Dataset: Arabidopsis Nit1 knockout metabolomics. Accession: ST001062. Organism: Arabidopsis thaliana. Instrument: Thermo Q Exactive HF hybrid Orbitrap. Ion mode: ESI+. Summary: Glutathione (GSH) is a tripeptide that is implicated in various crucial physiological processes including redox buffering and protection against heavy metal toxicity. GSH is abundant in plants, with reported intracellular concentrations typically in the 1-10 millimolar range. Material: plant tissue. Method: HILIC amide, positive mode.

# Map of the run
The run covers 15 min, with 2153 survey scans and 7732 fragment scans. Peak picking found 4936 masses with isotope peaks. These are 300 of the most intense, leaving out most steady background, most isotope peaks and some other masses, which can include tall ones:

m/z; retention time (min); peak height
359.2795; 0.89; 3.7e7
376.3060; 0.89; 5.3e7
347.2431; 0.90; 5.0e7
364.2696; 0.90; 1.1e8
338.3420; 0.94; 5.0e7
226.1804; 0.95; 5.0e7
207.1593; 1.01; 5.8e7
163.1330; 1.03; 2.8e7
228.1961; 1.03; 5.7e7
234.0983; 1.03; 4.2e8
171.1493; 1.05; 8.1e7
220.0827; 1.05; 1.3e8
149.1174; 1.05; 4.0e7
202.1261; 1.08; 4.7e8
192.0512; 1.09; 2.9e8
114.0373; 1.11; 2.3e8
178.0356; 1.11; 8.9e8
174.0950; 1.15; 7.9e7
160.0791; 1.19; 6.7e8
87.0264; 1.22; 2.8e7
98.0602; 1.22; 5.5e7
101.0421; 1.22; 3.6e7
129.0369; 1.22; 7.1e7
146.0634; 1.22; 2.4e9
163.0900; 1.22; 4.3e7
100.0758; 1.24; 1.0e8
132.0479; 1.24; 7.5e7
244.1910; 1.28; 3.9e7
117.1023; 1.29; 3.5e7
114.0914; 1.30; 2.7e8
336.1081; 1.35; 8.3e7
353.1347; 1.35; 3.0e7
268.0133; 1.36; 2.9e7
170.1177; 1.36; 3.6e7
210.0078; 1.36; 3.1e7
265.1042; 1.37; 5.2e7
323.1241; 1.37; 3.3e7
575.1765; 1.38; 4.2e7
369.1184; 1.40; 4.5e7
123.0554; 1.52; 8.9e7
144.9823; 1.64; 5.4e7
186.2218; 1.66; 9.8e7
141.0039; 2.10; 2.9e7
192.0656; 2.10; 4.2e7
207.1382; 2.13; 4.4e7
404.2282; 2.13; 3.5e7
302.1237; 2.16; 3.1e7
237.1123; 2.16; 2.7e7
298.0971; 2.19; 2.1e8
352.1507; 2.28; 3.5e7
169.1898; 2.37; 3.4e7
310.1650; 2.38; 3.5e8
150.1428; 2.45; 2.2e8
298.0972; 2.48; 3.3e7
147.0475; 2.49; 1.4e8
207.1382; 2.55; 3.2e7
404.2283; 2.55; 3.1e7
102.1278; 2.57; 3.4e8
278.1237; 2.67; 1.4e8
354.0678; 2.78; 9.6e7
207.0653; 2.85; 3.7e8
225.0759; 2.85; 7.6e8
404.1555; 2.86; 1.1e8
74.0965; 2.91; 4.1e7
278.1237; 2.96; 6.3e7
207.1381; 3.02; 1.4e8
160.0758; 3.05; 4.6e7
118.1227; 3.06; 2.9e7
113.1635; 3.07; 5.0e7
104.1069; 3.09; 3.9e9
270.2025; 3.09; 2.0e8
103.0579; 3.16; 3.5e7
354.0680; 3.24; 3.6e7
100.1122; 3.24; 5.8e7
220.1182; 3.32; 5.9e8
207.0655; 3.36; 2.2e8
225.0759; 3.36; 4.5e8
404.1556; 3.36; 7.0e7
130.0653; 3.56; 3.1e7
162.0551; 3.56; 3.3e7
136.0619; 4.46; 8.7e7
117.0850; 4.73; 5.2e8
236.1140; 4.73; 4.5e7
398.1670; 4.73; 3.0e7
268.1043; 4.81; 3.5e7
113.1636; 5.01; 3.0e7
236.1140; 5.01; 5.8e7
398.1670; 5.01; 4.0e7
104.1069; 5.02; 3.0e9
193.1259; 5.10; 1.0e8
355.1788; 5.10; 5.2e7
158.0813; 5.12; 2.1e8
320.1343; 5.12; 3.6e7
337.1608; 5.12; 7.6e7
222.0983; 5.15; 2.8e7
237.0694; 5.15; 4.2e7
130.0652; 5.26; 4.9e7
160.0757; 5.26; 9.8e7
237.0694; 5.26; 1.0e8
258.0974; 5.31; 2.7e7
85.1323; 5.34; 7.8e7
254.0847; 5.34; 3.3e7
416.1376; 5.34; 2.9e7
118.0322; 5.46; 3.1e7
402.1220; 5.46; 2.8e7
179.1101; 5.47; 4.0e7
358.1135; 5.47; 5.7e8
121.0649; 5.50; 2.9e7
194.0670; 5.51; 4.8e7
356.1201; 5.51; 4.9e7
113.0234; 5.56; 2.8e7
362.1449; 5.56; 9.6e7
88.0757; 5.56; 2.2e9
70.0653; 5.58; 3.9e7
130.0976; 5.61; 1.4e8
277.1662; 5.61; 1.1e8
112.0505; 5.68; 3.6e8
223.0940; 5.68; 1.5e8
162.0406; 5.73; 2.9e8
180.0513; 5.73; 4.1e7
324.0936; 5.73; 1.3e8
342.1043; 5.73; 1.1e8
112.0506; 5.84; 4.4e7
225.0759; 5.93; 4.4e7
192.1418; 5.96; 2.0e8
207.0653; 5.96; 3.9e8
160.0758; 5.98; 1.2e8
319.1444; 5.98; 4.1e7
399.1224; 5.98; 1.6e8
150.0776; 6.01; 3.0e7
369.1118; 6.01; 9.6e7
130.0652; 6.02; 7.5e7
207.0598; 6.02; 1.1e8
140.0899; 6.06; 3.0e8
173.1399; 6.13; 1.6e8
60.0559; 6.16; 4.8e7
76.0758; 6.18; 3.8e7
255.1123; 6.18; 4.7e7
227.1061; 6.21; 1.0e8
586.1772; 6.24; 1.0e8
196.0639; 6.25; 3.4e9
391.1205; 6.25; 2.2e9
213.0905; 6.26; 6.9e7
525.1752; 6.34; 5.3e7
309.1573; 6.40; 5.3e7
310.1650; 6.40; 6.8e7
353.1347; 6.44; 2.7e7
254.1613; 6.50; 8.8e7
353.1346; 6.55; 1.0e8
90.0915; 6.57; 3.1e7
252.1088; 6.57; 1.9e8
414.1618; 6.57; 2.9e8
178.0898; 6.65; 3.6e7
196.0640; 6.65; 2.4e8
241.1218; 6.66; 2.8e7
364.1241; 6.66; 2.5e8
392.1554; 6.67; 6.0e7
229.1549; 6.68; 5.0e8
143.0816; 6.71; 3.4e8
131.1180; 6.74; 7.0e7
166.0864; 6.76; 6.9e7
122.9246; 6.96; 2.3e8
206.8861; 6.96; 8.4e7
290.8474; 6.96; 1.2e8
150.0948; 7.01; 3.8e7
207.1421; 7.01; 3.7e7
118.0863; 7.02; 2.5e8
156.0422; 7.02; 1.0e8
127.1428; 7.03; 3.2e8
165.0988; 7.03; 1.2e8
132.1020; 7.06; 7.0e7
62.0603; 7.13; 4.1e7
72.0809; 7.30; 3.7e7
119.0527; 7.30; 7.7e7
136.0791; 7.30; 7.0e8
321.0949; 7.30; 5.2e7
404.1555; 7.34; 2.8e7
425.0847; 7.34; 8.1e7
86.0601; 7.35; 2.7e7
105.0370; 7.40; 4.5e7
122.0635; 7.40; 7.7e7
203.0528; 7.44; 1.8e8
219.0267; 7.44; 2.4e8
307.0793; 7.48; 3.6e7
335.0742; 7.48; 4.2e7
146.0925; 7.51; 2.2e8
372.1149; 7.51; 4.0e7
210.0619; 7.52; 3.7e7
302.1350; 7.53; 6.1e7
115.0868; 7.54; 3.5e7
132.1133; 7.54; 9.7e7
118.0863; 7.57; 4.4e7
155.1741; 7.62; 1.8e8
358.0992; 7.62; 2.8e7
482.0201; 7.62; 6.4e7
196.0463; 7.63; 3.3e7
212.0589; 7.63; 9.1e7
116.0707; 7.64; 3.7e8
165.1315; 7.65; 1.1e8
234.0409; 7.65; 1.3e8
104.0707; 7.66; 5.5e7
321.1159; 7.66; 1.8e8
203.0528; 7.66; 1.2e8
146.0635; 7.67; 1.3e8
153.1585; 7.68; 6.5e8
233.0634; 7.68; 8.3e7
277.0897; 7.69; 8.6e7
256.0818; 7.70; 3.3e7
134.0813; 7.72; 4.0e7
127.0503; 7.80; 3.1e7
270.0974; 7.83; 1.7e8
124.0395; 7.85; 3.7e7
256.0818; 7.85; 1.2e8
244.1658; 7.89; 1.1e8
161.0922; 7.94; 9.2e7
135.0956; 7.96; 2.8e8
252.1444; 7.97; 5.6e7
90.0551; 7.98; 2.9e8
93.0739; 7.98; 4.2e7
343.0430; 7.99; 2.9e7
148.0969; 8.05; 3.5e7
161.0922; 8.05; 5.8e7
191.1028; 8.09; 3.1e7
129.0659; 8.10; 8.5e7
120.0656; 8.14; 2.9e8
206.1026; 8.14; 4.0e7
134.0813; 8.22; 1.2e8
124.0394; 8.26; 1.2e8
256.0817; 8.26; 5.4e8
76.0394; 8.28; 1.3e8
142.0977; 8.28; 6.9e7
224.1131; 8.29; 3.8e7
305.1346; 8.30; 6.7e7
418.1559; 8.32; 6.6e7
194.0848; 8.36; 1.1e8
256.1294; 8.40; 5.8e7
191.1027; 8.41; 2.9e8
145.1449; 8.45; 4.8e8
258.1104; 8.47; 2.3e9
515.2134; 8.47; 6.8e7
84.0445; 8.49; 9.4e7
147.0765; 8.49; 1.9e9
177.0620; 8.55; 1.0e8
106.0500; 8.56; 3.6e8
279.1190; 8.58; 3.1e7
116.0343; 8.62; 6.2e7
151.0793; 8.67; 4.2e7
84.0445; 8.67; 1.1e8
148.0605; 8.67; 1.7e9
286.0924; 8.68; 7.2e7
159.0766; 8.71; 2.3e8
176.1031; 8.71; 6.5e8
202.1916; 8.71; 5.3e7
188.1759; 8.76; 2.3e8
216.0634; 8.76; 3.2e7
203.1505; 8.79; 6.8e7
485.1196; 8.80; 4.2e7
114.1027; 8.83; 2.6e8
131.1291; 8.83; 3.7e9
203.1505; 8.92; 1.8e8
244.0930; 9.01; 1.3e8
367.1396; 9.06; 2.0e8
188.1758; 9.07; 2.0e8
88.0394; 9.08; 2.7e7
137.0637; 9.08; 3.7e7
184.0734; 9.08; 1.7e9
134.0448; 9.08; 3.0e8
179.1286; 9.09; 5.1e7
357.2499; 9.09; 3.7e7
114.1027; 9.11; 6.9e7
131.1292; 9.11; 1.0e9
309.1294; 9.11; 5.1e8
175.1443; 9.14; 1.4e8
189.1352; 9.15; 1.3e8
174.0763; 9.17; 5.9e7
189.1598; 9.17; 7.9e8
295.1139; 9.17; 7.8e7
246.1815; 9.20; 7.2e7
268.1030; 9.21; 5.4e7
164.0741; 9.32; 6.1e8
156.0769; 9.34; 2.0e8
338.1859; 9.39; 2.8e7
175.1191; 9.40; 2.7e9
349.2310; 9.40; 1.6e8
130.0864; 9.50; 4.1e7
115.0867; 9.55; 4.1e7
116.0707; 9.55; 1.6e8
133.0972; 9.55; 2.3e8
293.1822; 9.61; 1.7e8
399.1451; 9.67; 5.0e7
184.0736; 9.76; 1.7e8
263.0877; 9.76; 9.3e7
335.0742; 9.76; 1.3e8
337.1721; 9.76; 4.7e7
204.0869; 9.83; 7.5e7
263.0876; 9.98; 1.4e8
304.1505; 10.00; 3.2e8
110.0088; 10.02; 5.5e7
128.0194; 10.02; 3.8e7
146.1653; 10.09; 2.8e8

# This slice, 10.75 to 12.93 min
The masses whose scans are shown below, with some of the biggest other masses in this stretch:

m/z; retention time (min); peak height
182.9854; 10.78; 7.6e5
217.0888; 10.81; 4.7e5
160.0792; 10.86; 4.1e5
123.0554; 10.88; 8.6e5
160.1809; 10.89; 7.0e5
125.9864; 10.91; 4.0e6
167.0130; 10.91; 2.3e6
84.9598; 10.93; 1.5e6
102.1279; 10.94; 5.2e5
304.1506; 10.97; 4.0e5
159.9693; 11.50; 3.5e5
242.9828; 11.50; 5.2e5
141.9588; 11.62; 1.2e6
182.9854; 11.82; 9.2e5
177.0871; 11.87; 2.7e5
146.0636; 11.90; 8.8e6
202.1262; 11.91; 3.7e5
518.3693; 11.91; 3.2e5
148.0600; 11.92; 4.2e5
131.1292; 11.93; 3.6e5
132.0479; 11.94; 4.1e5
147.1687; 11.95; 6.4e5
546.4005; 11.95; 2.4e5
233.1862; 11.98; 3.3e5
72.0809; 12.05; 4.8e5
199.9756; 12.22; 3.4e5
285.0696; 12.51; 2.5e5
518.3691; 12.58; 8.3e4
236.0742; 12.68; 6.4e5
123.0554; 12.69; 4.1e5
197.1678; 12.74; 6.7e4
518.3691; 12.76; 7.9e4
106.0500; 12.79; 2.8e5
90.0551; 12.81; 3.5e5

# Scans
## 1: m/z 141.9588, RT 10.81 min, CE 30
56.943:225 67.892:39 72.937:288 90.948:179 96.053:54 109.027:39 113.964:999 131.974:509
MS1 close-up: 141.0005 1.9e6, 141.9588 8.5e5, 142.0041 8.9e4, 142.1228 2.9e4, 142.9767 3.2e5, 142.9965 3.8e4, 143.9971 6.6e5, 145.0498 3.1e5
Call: Likely inorganic or metal-containing ion. Estimated probability 0.80.

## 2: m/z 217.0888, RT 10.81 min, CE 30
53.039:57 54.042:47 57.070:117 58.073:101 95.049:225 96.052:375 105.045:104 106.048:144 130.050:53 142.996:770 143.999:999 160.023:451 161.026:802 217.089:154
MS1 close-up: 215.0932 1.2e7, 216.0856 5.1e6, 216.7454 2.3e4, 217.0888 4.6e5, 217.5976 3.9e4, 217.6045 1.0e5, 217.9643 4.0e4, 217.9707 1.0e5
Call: Likely magnesium adduct ion: MgC4H16N3O4Na+. Estimated probability 0.55.

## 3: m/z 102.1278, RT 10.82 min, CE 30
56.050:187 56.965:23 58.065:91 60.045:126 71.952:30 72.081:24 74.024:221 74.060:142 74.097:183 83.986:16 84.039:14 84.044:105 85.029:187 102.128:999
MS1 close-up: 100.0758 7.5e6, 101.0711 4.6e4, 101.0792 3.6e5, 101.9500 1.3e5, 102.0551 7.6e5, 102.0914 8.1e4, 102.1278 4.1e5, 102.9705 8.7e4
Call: C6H16N+; most likely C6H15N as [M+H]+. No structure assigned. The spectrum may be mixed.

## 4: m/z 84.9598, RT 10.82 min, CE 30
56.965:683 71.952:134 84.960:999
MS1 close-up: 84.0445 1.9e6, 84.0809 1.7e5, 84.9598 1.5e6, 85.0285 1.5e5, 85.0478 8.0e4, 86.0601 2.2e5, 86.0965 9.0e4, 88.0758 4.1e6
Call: Likely inorganic or metal-containing ion. Estimated probability 0.80.

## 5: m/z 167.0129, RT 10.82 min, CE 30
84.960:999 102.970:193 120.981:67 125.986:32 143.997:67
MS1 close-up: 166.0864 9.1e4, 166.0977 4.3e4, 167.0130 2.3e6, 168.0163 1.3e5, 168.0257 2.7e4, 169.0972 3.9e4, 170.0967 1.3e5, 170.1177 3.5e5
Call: Likely inorganic or metal-containing ion. Estimated probability 0.80.

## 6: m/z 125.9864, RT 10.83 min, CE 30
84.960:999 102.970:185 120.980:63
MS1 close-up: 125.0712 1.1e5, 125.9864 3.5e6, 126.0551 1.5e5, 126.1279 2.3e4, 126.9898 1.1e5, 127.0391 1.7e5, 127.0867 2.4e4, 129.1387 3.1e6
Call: Likely calcium adduct ion: CaC3H4NO2+. Estimated probability 0.65.

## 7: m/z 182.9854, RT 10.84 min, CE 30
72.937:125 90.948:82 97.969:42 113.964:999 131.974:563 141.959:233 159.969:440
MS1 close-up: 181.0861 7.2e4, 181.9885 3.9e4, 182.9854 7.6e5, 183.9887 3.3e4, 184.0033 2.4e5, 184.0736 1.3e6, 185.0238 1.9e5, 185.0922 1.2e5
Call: Likely inorganic or metal-containing ion. Estimated probability 0.80.

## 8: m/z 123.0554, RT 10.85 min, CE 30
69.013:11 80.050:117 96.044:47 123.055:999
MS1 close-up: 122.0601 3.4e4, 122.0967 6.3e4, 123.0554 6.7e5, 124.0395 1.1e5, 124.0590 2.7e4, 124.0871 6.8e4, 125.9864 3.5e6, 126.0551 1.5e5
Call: Tentatively Nicotinamide, NC(=O)c1cccnc1 or a related isomer (C6H6N2O, [M+H]+). Estimated probability 0.52.
Structure candidates for C6H6N2O [M+H]+, most likely first: Nicotinamide, NC(=O)c1cccnc1: 0.48 | Isonicotinamide, NC(=O)c1ccncc1: 0.20 | other: 0.32
Peak formulas, by exact mass: 123.055 = C6H7N2O+ (precursor) | 96.044 = C5H6NO+ | 80.050 = C5H6N+

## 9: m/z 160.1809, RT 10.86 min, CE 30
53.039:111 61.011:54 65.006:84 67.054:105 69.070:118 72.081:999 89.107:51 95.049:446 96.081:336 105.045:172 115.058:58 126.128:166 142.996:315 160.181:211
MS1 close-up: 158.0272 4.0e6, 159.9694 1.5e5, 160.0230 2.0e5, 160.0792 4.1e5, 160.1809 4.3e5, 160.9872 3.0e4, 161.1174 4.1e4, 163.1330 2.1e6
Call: Ion formula C8H22N3+; adduct and structure open. The spectrum may be mixed.

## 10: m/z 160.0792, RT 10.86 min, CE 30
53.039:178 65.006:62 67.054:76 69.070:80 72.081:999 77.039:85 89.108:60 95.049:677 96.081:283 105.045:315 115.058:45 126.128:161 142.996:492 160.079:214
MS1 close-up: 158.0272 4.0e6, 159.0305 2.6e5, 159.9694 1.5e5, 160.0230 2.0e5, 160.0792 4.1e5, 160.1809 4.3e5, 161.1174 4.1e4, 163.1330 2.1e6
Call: [M+H]+ of C7H13NOS, probably 6-methylsulfinylhexanenitrile, C[S+]([O-])CCCCCC#N. Estimated probability 0.72. The spectrum may be mixed.
Structure candidates for C7H13NOS [M+H]+, most likely first: 6-methylsulfinylhexanenitrile, C[S+]([O-])CCCCCC#N: 0.72 | other: 0.28
Peak formulas, by exact mass: 160.079 = C7H14NOS+ (precursor) | 115.058 = C6H11S+ | 96.081 = C6H10N+ from *CCCCCC#N | 95.049 = C6H7O+ | 77.039 = C6H5+ | 72.081 = C4H10N+ | 69.070 = C5H9+ | 67.054 = C5H7+ | 65.006 = CH5OS+ | 53.039 = C4H5+

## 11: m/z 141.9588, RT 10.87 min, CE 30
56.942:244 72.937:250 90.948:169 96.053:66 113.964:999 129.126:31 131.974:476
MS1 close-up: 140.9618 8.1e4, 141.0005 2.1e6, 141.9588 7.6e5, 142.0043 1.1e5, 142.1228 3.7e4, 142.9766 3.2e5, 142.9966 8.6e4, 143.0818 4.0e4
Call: Likely inorganic or metal-containing ion. Estimated probability 0.80.

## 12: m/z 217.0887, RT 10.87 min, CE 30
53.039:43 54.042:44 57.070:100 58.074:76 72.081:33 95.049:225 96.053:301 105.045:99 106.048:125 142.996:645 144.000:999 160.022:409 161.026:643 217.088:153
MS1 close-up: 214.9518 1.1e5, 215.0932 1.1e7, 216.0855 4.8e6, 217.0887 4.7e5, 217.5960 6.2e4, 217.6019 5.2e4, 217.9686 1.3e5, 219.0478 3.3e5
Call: Likely magnesium adduct ion: MgC4H16N3O4Na+. Estimated probability 0.55.

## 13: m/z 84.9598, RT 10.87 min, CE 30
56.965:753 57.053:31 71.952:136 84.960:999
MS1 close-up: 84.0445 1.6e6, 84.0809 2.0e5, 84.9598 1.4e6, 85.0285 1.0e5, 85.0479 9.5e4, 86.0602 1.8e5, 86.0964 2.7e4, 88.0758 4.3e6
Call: Likely inorganic or metal-containing ion. Estimated probability 0.80.

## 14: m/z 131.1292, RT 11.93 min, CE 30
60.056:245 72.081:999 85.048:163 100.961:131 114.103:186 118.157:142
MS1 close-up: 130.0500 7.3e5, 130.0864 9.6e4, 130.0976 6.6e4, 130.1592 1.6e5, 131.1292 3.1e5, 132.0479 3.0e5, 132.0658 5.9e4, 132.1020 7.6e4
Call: [M+H]+ of C5H14N4; best candidate, uncertain: Agmatine, N=C(N)NCCCCN. Estimated probability 0.68. Class: Organonitrogen compounds.
Structure candidates for C5H14N4 [M+H]+, most likely first: Agmatine, N=C(N)NCCCCN: 0.68 | other: 0.32
Peak formulas, by exact mass: 114.103 = C5H12N3+ | 72.081 = C4H10N+

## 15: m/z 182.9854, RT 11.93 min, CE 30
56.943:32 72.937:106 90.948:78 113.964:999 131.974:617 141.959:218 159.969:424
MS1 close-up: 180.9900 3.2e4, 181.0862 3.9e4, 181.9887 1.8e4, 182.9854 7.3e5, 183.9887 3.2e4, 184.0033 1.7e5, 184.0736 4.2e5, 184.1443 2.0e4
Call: Likely inorganic or metal-containing ion. Estimated probability 0.80.

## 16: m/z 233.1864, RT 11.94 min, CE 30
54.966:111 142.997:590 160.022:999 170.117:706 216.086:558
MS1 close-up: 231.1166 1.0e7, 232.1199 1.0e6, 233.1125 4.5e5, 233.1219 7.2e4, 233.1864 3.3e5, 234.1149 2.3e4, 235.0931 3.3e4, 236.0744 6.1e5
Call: Best ion formula, uncertain: C11H25N2O3+. Much of the strong signal is not assigned to this ion. The spectrum may be mixed.

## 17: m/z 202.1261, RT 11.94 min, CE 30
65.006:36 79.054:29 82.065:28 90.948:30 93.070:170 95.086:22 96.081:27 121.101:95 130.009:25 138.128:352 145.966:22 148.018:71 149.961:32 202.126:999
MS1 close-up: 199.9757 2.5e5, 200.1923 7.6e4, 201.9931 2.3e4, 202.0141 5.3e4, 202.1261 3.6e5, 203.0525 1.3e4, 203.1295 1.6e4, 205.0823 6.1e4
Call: [M+H]+ of C10H19NOS, probably 9-methanesulfinylnonanenitrile, C[S+]([O-])CCCCCCCCC#N. Estimated probability 0.82. Class: Sulfoxides.
Structure candidates for C10H19NOS [M+H]+, most likely first: 9-methanesulfinylnonanenitrile, C[S+]([O-])CCCCCCCCC#N: 0.82 | other: 0.18
Peak formulas, by exact mass: 202.126 = C10H20NOS+ (precursor) | 138.128 = C9H16N+ from *CCCCCCCCC#N | 121.101 = C9H13+ | 96.081 = C6H10N+ from *CCCCCC#N | 95.086 = C7H11+ | 93.070 = C7H9+ | 82.065 = C5H8N+ from *CCCCC#N | 79.054 = C6H7+ | 65.006 = CH5OS+

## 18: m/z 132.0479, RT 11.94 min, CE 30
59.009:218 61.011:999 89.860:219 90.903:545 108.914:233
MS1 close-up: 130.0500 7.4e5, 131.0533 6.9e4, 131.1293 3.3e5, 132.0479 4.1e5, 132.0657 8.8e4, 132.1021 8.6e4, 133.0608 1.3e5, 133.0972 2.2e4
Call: Ion formula C5H10NOS+; adduct and structure open. A better scan would help confirm this. Much of the strong signal is not assigned to this ion.

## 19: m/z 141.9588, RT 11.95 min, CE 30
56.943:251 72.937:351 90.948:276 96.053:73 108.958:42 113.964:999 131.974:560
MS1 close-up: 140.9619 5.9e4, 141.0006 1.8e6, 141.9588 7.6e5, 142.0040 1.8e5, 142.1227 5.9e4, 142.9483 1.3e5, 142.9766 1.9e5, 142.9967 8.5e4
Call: Likely inorganic or metal-containing ion. Estimated probability 0.80.

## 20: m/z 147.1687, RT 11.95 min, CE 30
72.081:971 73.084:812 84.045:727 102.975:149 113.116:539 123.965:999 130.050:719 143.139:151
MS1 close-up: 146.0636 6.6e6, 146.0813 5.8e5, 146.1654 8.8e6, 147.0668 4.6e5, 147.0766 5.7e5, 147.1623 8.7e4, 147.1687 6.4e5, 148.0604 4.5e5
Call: Ion formula C7H20N3+; adduct and structure open. The selected precursor is its M+1 isotope peak. The spectrum may be mixed.

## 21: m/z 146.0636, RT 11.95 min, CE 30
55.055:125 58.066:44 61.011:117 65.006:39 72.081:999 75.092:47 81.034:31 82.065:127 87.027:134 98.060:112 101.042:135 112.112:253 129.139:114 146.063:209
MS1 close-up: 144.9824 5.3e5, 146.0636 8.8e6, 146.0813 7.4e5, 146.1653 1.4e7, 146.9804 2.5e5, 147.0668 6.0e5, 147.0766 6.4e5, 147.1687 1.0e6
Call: C6H12NOS+; most likely C6H11NOS as [M+H]+. No structure assigned. Estimated probability 0.81. Class: Sulfoxides. The spectrum may be mixed.
Structure candidates for C6H11NOS [M+H]+, most likely first: 5-methylsulfinylpentyl nitrile, C[S+]([O-])CCCCC#N: 0.53 | other: 0.47
Peak formulas, by exact mass: 146.063 = C6H12NOS+ (precursor) | 101.042 = C5H9S+ | 98.060 = C5H8NO+ | 87.027 = C4H7S+ | 82.065 = C5H8N+ | 72.081 = C4H10N+ | 61.011 = C2H5S+ | 58.066 = C3H8N+ | 55.055 = C4H7+

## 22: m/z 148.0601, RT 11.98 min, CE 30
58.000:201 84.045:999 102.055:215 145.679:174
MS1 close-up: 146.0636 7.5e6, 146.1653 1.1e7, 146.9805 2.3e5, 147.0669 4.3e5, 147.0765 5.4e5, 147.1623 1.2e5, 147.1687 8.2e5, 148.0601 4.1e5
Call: [M+H]+ of C5H9NO4, probably glutamic acid, NC(CCC(=O)O)C(=O)O. A better scan would help confirm this. Estimated probability 0.75.
Structure candidates for C5H9NO4 [M+H]+, most likely first: glutamic acid, NC(CCC(=O)O)C(=O)O: 0.75 | other: 0.25
Peak formulas, by exact mass: 102.055 = C4H8NO2+ | 84.045 = C4H6NO+

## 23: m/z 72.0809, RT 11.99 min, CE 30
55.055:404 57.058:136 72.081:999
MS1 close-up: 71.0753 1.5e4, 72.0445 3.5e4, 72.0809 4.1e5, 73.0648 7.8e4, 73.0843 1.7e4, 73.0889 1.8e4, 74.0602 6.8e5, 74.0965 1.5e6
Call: Ion formula C4H10N+; adduct and structure open. Possibly formed in the source. Estimated probability 1.00.
Peak formulas, by exact mass: 72.081 = C4H10N+ (precursor) | 55.055 = C4H7+

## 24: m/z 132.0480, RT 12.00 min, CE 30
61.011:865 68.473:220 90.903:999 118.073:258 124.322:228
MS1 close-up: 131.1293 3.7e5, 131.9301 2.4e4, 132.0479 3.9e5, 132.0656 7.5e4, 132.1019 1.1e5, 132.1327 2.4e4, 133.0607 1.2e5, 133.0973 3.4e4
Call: Best ion formula, uncertain: C5H10NOS+. Much of the strong signal is not assigned to this ion.

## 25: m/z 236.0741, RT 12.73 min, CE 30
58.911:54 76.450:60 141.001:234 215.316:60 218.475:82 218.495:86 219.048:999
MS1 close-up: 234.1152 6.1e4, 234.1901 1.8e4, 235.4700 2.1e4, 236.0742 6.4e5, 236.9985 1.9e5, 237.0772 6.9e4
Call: Ion formula C12H14NO2S+; adduct and structure open. Estimated probability 0.92.
Peak formulas, by exact mass: 219.048 = C12H11O2S+ | 141.001 = C6H5O2S+

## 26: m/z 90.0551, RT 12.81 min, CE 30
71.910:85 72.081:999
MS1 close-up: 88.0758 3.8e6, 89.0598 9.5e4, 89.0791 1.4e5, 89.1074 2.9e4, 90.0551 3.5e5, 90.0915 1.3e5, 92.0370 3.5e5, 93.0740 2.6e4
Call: Ion formula C3H8NO2+; adduct and structure open. A better scan would help confirm this. Much of the strong signal is not assigned to this ion.

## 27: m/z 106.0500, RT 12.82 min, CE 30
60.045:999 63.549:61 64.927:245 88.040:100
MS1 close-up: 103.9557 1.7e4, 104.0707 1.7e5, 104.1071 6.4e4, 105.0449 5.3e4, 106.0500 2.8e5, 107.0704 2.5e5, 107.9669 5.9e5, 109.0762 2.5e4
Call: [M+H]+ of C3H7NO3; best candidate, uncertain: SERINE, NC(CO)C(=O)O. Estimated probability 0.62. Class: Carboxylic acids and derivatives.
Structure candidates for C3H7NO3 [M+H]+, most likely first: SERINE, NC(CO)C(=O)O: 0.62 | other: 0.38
Peak formulas, by exact mass: 88.040 = C3H6NO2+ | 60.045 = C2H6NO+

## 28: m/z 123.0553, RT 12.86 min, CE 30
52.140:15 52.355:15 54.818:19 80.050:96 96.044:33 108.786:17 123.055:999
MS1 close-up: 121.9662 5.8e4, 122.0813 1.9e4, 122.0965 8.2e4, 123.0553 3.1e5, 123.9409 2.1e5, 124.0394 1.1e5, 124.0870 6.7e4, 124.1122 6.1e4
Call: [M+H]+ of C6H6N2O: Nicotinamide, NC(=O)c1cccnc1. Estimated probability 0.93.
Structure candidates for C6H6N2O [M+H]+, most likely first: Nicotinamide, NC(=O)c1cccnc1: 0.93 | Isonicotinamide, NC(=O)c1ccncc1: 0.04 | other: 0.03
Peak formulas, by exact mass: 123.055 = C6H7N2O+ (precursor) | 96.044 = C5H6NO+ | 80.050 = C5H6N+

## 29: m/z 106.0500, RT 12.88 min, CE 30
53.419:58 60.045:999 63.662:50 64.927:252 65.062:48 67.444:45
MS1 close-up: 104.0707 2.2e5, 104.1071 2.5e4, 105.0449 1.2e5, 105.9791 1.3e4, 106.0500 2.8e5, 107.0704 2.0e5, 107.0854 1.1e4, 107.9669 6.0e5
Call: C3H8NO3+; most likely C3H7NO3 as [M+H]+. No structure assigned. Estimated probability 0.91. Class: Carboxylic acids and derivatives.
Structure candidates for C3H7NO3 [M+H]+, most likely first: SERINE, NC(CO)C(=O)O: 0.30 | other: 0.70
Peak formulas, by exact mass: 60.045 = C2H6NO+

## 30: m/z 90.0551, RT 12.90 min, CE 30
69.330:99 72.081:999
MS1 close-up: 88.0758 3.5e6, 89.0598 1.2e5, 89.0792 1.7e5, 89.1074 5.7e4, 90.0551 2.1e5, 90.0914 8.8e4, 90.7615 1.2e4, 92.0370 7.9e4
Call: Ion formula C3H8NO2+; adduct and structure open. A better scan would help confirm this. Much of the strong signal is not assigned to this ion.

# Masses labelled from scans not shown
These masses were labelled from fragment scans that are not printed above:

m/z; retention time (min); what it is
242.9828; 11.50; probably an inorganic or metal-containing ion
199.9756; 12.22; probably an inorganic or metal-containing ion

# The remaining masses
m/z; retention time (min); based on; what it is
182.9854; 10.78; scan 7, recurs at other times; probably an inorganic or metal-containing ion (perhaps background, or a peak's tail)
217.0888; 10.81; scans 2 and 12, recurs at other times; probably a magnesium adduct ion (perhaps background, or a peak's tail)
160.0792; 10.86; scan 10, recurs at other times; likely 6-methylsulfinylhexanenitrile, C7H13NOS [M+H]+ (the spectrum may be mixed) (perhaps background, or a peak's tail)
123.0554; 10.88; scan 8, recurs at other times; tentatively Nicotinamide or an isomer, C6H6N2O [M+H]+ (perhaps background, or a peak's tail)
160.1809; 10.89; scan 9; probably C8H22N3+ (the spectrum may be mixed)
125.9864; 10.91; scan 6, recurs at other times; probably a calcium adduct ion (perhaps background, or a peak's tail)
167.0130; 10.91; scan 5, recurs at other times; probably an inorganic or metal-containing ion (perhaps background, or a peak's tail)
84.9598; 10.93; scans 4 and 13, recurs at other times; probably an inorganic or metal-containing ion (perhaps background, or a peak's tail)
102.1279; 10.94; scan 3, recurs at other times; probably C6H15N [M+H]+ (the spectrum may be mixed) (perhaps background, or a peak's tail)
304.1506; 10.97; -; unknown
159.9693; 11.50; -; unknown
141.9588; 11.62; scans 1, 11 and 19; probably an inorganic or metal-containing ion
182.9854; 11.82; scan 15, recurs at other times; probably an inorganic or metal-containing ion (perhaps background, or a peak's tail)
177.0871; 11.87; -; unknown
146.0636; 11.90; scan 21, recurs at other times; probably C6H11NOS [M+H]+ (the spectrum may be mixed) (perhaps background, or a peak's tail)
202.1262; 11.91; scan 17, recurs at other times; likely 9-methanesulfinylnonanenitrile, C10H19NOS [M+H]+ (perhaps background, or a peak's tail)
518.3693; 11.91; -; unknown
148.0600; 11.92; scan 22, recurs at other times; likely glutamic acid, C5H9NO4 [M+H]+ (perhaps background, or a peak's tail)
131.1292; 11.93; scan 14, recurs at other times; tentatively Agmatine, C5H14N4 [M+H]+ (perhaps background, or a peak's tail)
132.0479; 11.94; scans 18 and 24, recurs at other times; probably C5H10NOS+ (the spectrum may be mixed) (perhaps background, or a peak's tail)
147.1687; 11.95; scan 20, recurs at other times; perhaps an isotope peak of C7H20N3+ (perhaps background, or a peak's tail)
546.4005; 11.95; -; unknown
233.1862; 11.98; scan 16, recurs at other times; tentatively C11H25N2O3+ (the spectrum may be mixed) (perhaps background, or a peak's tail)
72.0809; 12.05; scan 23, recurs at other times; C4H10N+ (perhaps background, or a peak's tail)
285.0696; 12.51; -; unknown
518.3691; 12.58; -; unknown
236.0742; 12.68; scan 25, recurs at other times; C12H14NO2S+ (perhaps background, or a peak's tail)
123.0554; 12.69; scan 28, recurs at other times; Nicotinamide, C6H6N2O [M+H]+ (perhaps background, or a peak's tail)
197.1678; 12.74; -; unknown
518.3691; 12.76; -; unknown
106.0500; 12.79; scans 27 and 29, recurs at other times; tentatively SERINE, C3H7NO3 [M+H]+ (perhaps background, or a peak's tail)
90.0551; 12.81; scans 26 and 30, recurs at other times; probably C3H8NO2+ (the spectrum may be mixed) (perhaps background, or a peak's tail)